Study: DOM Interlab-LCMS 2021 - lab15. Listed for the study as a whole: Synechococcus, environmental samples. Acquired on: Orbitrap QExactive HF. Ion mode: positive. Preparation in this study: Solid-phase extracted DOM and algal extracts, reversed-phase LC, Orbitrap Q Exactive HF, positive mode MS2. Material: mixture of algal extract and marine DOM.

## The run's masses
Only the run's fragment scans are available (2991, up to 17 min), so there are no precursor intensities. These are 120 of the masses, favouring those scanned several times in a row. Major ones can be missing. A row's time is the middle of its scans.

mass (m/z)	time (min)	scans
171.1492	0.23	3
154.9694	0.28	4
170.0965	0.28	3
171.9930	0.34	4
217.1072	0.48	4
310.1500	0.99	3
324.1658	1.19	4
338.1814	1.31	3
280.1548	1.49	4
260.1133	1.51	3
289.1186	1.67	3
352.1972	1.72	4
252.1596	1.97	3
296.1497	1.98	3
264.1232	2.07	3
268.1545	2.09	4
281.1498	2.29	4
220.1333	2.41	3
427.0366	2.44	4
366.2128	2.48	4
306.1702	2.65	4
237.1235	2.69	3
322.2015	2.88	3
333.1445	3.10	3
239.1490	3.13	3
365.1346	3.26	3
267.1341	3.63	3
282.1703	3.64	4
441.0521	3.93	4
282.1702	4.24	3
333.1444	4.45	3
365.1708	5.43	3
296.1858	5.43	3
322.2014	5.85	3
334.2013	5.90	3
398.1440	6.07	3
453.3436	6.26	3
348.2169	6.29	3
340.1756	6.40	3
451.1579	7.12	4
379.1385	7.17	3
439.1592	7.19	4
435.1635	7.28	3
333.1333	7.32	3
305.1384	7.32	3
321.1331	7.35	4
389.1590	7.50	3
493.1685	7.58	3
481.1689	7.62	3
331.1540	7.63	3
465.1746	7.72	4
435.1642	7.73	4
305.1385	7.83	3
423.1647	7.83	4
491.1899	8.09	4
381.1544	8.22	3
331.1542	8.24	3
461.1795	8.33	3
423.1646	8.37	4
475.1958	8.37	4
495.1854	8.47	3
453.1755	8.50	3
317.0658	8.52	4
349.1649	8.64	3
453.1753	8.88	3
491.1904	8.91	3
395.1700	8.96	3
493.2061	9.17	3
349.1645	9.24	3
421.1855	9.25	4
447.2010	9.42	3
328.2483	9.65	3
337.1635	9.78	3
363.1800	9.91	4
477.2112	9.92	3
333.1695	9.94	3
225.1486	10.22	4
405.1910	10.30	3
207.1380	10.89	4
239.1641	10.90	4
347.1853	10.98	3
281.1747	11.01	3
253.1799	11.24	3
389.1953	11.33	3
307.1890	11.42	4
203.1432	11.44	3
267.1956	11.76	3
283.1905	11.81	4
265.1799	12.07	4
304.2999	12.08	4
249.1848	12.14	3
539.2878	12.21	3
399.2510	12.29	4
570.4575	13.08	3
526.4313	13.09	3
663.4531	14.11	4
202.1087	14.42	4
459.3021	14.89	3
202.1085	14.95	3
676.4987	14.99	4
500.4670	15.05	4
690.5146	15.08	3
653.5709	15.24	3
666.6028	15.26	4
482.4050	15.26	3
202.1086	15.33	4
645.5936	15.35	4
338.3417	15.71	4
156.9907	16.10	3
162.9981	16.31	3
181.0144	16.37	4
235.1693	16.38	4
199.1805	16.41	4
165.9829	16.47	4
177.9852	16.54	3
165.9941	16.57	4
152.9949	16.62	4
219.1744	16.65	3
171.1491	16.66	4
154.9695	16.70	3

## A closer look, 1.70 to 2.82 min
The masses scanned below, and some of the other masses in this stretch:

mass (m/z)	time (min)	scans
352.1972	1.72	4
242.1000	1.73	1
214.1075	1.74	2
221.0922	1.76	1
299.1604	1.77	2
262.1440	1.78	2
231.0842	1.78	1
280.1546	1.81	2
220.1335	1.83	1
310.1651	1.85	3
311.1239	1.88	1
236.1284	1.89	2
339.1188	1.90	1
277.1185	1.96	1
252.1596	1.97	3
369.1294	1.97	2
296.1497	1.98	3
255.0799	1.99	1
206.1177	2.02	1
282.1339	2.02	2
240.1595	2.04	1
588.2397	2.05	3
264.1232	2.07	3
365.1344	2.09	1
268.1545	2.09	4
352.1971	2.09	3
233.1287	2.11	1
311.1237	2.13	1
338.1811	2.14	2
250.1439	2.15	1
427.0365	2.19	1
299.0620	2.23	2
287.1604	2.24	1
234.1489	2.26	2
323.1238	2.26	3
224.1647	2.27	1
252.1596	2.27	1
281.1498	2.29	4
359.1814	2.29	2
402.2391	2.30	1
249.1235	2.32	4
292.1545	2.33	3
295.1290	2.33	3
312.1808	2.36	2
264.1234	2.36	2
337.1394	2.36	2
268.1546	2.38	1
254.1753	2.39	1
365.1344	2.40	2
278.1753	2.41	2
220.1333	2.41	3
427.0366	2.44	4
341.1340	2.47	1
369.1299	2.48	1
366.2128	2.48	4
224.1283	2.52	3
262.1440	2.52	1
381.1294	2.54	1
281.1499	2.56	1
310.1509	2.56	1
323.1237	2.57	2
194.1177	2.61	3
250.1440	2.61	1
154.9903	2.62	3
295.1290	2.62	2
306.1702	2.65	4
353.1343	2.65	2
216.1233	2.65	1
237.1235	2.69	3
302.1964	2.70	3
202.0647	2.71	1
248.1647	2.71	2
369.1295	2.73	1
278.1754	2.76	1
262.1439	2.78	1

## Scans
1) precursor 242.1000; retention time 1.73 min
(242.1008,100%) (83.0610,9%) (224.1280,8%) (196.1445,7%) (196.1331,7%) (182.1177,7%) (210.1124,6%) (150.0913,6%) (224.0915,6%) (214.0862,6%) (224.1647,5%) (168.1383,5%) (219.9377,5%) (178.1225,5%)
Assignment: Fragments with one fitting formula: 83.0610 C4H7N2+. Formula: undetermined. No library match.

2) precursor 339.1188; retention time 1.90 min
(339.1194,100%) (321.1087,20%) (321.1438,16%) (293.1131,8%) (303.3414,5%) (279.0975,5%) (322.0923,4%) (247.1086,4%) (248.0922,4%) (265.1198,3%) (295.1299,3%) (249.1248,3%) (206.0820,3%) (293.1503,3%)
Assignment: Mass differences fit NH3 to 322.0923, H2O to 321.1087, C2H4O2 to 279.0975, C2H2O3 to 265.1198. Formula: undetermined. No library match.

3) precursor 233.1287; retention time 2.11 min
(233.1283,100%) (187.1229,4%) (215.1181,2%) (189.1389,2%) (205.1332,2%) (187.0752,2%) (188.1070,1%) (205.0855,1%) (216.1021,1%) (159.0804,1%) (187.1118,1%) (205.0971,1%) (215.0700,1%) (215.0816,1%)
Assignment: Mass differences fit H2O to 215.1181, CO2 to 189.1389, CH3NO to 188.1070, CH2O2 to 187.1229. Assigned ions: 216.1021 C13H14NO2+, 215.1181 C13H15N2O+, 189.1389 C12H17N2+, 188.1070 C12H14NO+, 187.1229 C12H15N2+, 187.0752 C12H11O2+. Likely formula C13H16N2O2 ([M+H]+, ion C13H17N2O2+).

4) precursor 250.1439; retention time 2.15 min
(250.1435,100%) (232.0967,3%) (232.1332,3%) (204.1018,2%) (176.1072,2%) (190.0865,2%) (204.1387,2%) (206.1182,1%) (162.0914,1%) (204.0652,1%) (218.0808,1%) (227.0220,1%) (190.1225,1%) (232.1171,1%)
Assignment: Mass differences fit H2O to 232.1332, CH2O2 to 204.1387, C2H6O to 204.1018, C2H4O2 to 190.1225. Peaks explained: 232.1332 C14H18NO2+, 206.1182 C12H16NO2+, 204.1387 C13H18NO+, 204.1018 C12H14NO2+, 190.0865 C11H12NO2+, 176.1072 C11H14NO+. Composition C14H20NO3+; not identified further.

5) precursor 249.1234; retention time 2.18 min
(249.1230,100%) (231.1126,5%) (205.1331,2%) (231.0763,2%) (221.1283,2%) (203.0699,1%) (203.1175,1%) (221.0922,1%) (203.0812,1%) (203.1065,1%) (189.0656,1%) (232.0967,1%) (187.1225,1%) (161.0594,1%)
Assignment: Mass differences fit H2O to 231.1126, CO to 221.1283, C2H4 to 221.0922, C2H6O to 203.0812. Composition C13H17N2O3+; not identified further. This scan alone may not settle the call.

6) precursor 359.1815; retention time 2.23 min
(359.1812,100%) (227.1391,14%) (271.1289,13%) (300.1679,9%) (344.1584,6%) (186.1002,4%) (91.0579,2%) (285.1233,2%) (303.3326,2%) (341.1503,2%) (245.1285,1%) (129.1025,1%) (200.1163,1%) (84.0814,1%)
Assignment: Mass differences fit C5H8O4 to 227.1391. Ion formula probably C16H27N2O7+. This scan alone may not settle the call.

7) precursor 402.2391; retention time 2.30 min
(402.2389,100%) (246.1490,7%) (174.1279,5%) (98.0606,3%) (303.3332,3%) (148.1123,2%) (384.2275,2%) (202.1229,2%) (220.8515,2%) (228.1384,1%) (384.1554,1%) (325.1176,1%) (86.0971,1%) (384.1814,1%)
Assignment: Peaks explained: 246.1490 C15H20NO2+, 228.1384 C15H18NO+, 202.1229 C13H16NO+, 174.1279 C12H16N+, 148.1123 C10H14N+, 98.0606 C5H8NO+. Ion formula probably C22H32N3O4+.

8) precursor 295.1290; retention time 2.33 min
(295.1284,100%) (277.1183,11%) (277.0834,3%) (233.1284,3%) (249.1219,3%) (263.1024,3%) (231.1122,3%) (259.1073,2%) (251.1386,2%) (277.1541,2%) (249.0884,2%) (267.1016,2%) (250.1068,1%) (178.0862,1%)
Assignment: Mass differences fit H2O to 277.1183, C2H6O to 249.0884. Peaks explained: 277.1183 C14H17N2O4+, 249.0884 C12H13N2O4+, 233.1284 C13H17N2O2+, 178.0862 C10H12NO2+. Composition C14H19N2O5+; not identified further.

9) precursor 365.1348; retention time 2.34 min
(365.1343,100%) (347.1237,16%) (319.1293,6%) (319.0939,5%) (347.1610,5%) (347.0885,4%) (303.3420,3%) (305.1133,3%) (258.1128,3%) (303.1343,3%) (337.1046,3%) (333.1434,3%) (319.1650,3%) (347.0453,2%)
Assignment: Mass differences fit C2H4 to 337.1046, CH2O2 to 319.1293, C2H6O to 319.0939. Assigned product ions: 347.1237 C17H19N2O6+, 319.1293 C16H19N2O5+, 319.0939 C15H15N2O6+, 305.1133 C15H17N2O5+, 303.1343 C16H19N2O4+, 258.1128 C15H16NO3+. Ion formula probably C17H21N2O7+.

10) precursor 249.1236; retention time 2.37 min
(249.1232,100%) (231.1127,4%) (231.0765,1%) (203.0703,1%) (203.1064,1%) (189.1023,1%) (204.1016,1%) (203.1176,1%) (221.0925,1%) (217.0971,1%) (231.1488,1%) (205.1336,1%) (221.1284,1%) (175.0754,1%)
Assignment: Fragment formulas: 231.1127 C13H15N2O2+, 203.0703 C12H11O3+, 189.1023 C11H13N2O+. Composition C13H17N2O3+; not identified further.

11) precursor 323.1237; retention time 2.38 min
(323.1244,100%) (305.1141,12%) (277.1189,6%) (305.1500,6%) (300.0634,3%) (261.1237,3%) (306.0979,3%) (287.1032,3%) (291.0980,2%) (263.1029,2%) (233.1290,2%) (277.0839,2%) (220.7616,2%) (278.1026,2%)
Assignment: Fragments: 306.0979 C15H16NO6+, 305.1141 C15H17N2O5+, 291.0980 C14H15N2O5+, 287.1032 C15H15N2O4+, 277.1189 C14H17N2O4+, 261.1237 C14H17N2O3+. Composition C15H19N2O6+; not identified further.

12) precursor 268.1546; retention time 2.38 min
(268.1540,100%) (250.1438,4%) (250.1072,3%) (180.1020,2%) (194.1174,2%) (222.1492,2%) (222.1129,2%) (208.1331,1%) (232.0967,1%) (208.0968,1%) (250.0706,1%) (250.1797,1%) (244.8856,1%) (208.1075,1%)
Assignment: Fragments: 250.1438 C14H20NO3+, 222.1492 C13H20NO2+, 194.1174 C11H16NO2+, 180.1020 C10H14NO2+. Composition C14H22NO4+; not identified further.

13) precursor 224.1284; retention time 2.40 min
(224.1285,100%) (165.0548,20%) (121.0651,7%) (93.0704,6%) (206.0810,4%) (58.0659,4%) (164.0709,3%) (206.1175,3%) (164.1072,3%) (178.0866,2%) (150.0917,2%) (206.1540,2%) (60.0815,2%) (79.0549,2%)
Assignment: Fragments: 165.0548 C9H9O3+, 121.0651 C8H9O+, 93.0704 C7H9+. Composition C12H18NO3+; not identified further.

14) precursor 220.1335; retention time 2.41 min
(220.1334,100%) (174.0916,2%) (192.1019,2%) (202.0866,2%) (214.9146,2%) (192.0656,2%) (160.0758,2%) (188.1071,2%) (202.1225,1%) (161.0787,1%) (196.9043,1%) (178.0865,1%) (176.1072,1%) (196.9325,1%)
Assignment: Assigned product ions: 192.1019 C11H14NO2+, 174.0916 C11H12NO+. Composition C13H18NO2+; not identified further.

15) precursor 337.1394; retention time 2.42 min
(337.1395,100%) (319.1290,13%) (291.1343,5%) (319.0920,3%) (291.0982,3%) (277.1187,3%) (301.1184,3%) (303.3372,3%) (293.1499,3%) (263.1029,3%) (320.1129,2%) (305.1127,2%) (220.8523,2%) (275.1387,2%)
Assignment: Fragment formulas: 319.1290 C16H19N2O5+, 291.1343 C15H19N2O4+, 291.0982 C14H15N2O5+. Ion formula probably C16H21N2O6+.

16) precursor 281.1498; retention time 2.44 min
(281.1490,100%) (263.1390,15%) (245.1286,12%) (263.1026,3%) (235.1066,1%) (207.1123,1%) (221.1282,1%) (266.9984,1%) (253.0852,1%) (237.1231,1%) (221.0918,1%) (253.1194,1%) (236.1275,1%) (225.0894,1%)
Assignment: Peaks explained: 263.1390 C14H19N2O3+, 253.1194 C12H17N2O4+, 245.1286 C14H17N2O2+, 221.0918 C11H13N2O3+. Composition C14H21N2O4+; not identified further.
Candidates for C14H20N2O4 [M+H]+, with the chance of each:
NCCCC(NC(Cc1ccccc1)C(=O)O)C(=O)O: 16%
2,5-bis(propylamino)terephthalic acid, CCCNc1cc(C(=O)O)c(NCCC)cc1C(=O)O: 9%
not listed: 75%

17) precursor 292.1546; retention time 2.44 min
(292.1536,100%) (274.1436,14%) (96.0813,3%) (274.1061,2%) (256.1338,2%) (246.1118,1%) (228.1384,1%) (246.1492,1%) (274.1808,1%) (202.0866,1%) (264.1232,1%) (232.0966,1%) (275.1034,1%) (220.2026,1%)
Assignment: Peaks explained: 274.1436 C16H20NO3+, 256.1338 C16H18NO2+, 96.0813 C6H10N+. Likely formula C16H21NO4 ([M+H]+, ion C16H22NO4+).
Candidates for C16H21NO4 [M+H]+, with the chance of each:
O=C1CC2CC3C(=O)C4(O)N5CCCC13C4(C2)C(O)CC5: 18%
O=C1C=C2C(O)(CCCN3CCC4=CCC(O)CC423)CO1: 12%
not listed: 70%

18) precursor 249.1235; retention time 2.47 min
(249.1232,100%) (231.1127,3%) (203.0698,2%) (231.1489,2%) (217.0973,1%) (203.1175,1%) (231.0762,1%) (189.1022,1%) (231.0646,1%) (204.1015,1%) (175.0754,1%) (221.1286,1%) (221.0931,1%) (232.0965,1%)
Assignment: Assigned ions: 231.1127 C13H15N2O2+, 217.0973 C12H13N2O2+. Composition C13H17N2O3+; not identified further.
Candidates for C13H16N2O3 [M+H]+, with the chance of each:
O=C(O)CN1CC2CC(C1)c1cccc(=O)n1C2: 15%
CC(NCCc1c[nH]c2ccc(O)cc12)C(=O)O: 5%
COC12CCCN1C1=C(C2)C(=O)C(N)=C(C)C1=O: 4%
not listed: 76%

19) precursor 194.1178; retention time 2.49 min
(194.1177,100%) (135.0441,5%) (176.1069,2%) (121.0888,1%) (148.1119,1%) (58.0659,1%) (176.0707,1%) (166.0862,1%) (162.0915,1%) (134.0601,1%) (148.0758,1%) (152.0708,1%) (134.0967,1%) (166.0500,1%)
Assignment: Fragments: 176.1069 C11H14NO+, 148.1119 C10H14N+, 135.0441 C8H7O2+, 58.0659 C3H8N+. Composition C11H16NO2+; not identified further.

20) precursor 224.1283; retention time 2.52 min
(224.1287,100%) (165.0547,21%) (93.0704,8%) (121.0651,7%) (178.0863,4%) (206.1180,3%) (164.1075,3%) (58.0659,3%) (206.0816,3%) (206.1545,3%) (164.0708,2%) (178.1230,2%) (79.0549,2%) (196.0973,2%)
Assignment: Peaks explained: 165.0547 C9H9O3+, 93.0704 C7H9+. Composition C12H18NO3+; not identified further.

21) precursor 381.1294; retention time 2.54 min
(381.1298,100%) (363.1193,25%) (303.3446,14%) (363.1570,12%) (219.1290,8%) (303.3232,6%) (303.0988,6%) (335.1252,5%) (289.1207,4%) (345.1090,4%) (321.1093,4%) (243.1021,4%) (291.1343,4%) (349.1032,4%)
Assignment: Mass differences fit H2O to 363.1193, 2 H2O to 345.1090, CH2O2 to 335.1252, C2H4O2 to 321.1093. Ion formula probably C17H21N2O8+. This scan alone may not settle the call.

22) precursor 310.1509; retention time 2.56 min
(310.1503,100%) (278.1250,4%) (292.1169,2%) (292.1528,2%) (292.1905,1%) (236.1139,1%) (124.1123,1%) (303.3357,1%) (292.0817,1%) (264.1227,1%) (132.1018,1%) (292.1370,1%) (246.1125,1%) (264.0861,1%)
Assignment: Mass differences fit CH4O to 278.1250. Fragments with one fitting formula: 124.1123 C8H14N+. Formula: undetermined. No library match.

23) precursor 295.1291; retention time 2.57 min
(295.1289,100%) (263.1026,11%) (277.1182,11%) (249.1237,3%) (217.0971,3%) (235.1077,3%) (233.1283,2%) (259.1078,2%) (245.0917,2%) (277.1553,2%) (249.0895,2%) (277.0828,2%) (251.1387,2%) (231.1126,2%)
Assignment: Assigned ions: 277.1182 C14H17N2O4+, 263.1026 C13H15N2O4+, 249.1237 C13H17N2O3+. Composition C14H19N2O5+; not identified further.

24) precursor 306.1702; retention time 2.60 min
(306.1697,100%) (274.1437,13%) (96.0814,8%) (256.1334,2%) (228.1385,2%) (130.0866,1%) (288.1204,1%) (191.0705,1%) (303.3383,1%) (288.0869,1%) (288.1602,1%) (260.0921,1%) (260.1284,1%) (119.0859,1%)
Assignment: Assigned product ions: 274.1437 C16H20NO3+, 256.1334 C16H18NO2+, 228.1385 C15H18NO+, 96.0814 C6H10N+. Likely formula C17H23NO4 ([M+H]+, ion C17H24NO4+).
Candidates for C17H23NO4 [M+H]+, with the chance of each:
COC1CC=C2CCN3CCCC4(O)COC(=O)C=C4C23C1: 19%
not listed: 81%

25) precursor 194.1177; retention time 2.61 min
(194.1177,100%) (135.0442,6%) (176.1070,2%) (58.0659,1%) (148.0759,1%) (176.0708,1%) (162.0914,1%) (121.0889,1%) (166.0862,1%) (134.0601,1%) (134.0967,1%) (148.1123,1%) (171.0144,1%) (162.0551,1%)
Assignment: Assigned product ions: 176.1070 C11H14NO+, 166.0862 C9H12NO2+, 162.0914 C10H12NO+, 148.0759 C9H10NO+, 135.0442 C8H7O2+, 58.0659 C3H8N+. Composition C11H16NO2+; not identified further.

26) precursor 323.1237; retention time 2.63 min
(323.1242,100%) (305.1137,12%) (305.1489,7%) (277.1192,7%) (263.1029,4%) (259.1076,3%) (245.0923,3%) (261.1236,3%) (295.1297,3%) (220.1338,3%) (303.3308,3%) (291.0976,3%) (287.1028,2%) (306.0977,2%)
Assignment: Mass differences fit H2O to 305.1137, CH2O2 to 277.1192, C2H4O2 to 263.1029, CH2O2 + H2O to 259.1076. Assigned product ions: 305.1137 C15H17N2O5+, 277.1192 C14H17N2O4+. Ion formula probably C15H19N2O6+.

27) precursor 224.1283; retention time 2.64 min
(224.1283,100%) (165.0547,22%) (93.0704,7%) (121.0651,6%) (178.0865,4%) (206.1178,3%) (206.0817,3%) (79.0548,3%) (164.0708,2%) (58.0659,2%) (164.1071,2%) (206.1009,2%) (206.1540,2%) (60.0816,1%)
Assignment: Peaks explained: 165.0547 C9H9O3+, 93.0704 C7H9+. Composition C12H18NO3+; not identified further.

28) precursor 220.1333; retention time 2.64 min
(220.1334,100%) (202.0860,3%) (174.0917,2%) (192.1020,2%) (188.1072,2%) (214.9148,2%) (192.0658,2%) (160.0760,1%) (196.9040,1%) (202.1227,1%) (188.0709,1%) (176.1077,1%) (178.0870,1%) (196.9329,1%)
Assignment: Mass differences fit H2O to 202.1227, C2H4 to 192.1020, CH4O to 188.1072, C2H6O to 174.0917. Fragment formulas: 192.1020 C11H14NO2+, 188.1072 C12H14NO+, 174.0917 C11H12NO+. Composition C13H18NO2+; not identified further.

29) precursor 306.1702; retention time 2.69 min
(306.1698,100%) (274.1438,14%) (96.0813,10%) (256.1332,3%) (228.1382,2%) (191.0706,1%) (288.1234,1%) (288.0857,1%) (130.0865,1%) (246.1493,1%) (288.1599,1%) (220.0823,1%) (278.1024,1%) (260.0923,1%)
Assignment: Fragment formulas: 274.1438 C16H20NO3+, 256.1332 C16H18NO2+, 228.1382 C15H18NO+, 96.0813 C6H10N+. Likely formula C17H23NO4 ([M+H]+, ion C17H24NO4+).
Candidates for C17H23NO4 [M+H]+, with the chance of each:
COC1CC=C2CCN3CCCC4(O)COC(=O)C=C4C23C1: 19%
not listed: 81%

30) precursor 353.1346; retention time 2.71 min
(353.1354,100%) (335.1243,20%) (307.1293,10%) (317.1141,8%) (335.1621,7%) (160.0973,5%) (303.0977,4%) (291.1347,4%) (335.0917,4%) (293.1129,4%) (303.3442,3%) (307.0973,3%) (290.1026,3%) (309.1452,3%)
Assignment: Mass differences fit H2O to 335.1243, 2 H2O to 317.1141, CO2 to 309.1452, CH2O2 to 307.1293. Ion formula probably C16H21N2O7+. This scan alone may not settle the call.

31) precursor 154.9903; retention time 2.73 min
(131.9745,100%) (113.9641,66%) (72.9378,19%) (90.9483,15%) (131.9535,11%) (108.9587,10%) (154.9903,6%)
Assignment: Likely inorganic or metal-containing ion.

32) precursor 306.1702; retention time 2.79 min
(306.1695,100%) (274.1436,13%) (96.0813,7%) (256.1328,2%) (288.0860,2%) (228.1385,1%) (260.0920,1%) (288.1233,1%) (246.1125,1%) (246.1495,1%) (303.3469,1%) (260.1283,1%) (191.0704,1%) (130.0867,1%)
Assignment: Assigned product ions: 246.1125 C14H16NO3+, 228.1385 C15H18NO+, 96.0813 C6H10N+. Ion formula probably C17H24NO4+.

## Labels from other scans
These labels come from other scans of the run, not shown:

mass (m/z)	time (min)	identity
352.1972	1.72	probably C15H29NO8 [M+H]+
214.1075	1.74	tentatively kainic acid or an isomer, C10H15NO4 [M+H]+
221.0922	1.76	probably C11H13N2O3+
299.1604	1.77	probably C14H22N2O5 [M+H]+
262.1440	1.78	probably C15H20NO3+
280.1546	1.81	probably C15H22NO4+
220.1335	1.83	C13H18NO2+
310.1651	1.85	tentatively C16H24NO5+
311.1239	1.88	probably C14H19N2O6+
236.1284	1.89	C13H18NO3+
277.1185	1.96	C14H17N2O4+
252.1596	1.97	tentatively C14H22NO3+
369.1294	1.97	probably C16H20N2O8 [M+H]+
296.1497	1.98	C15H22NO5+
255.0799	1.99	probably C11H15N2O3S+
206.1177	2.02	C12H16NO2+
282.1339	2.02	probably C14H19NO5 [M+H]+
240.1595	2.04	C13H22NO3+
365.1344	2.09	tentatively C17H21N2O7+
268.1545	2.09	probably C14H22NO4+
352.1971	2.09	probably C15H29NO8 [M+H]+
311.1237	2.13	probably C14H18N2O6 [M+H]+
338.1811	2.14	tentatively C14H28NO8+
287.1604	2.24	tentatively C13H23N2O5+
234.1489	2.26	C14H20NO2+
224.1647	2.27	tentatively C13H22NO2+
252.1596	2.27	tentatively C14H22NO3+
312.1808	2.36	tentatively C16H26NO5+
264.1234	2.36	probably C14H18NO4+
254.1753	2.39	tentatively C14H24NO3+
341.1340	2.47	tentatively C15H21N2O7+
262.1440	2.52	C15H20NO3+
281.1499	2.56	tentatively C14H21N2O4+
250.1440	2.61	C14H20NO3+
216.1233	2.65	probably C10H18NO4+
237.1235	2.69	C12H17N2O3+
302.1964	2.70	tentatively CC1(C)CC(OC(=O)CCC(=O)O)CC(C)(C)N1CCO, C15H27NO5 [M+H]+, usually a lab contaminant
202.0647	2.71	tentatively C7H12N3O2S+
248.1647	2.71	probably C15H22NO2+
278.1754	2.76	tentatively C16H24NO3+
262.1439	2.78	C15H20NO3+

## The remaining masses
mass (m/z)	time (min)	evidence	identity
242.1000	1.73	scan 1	unknown
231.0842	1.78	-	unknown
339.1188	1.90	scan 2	unknown
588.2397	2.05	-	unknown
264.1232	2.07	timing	probably [M+H-H2O]+ of the molecule that gives 282.1339 (C14H19NO5)
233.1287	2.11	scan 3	probably C13H16N2O2 [M+H]+
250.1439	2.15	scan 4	C14H20NO3+
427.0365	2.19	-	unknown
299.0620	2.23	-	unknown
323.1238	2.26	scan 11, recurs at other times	C15H19N2O6+ (perhaps background, or a peak's tail)
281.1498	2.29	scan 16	C14H21N2O4+
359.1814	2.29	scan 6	tentatively C16H27N2O7+
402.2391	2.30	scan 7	tentatively C22H32N3O4+
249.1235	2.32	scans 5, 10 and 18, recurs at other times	probably C13H17N2O3+ (perhaps background, or a peak's tail)
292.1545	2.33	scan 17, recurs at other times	probably C16H21NO4 [M+H]+ (perhaps background, or a peak's tail)
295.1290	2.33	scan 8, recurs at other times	probably C14H19N2O5+ (perhaps background, or a peak's tail)
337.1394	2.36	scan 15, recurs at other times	tentatively C16H21N2O6+ (perhaps background, or a peak's tail)
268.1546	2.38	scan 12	C14H22NO4+
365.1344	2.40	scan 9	tentatively C17H21N2O7+
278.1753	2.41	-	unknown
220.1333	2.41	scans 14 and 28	C13H18NO2+
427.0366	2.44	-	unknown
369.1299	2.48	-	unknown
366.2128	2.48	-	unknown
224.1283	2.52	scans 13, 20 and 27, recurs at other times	C12H18NO3+ (perhaps background, or a peak's tail)
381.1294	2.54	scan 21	tentatively C17H21N2O8+
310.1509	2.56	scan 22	unknown
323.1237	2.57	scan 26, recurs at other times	tentatively C15H19N2O6+ (perhaps background, or a peak's tail)
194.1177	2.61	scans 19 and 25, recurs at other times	C11H16NO2+ (perhaps background, or a peak's tail)
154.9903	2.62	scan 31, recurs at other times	probably an inorganic or metal-containing ion (perhaps background, or a peak's tail)
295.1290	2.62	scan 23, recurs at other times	C14H19N2O5+ (perhaps background, or a peak's tail)
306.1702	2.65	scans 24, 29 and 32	probably C17H23NO4 [M+H]+
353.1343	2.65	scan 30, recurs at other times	tentatively C16H21N2O7+ (perhaps background, or a peak's tail)
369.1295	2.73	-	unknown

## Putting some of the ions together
- At 2.02 min, 2 masses probably come from one molecule, C14H19NO5: 282.1339 [M+H]+ and 264.1232 [M+H-H2O]+.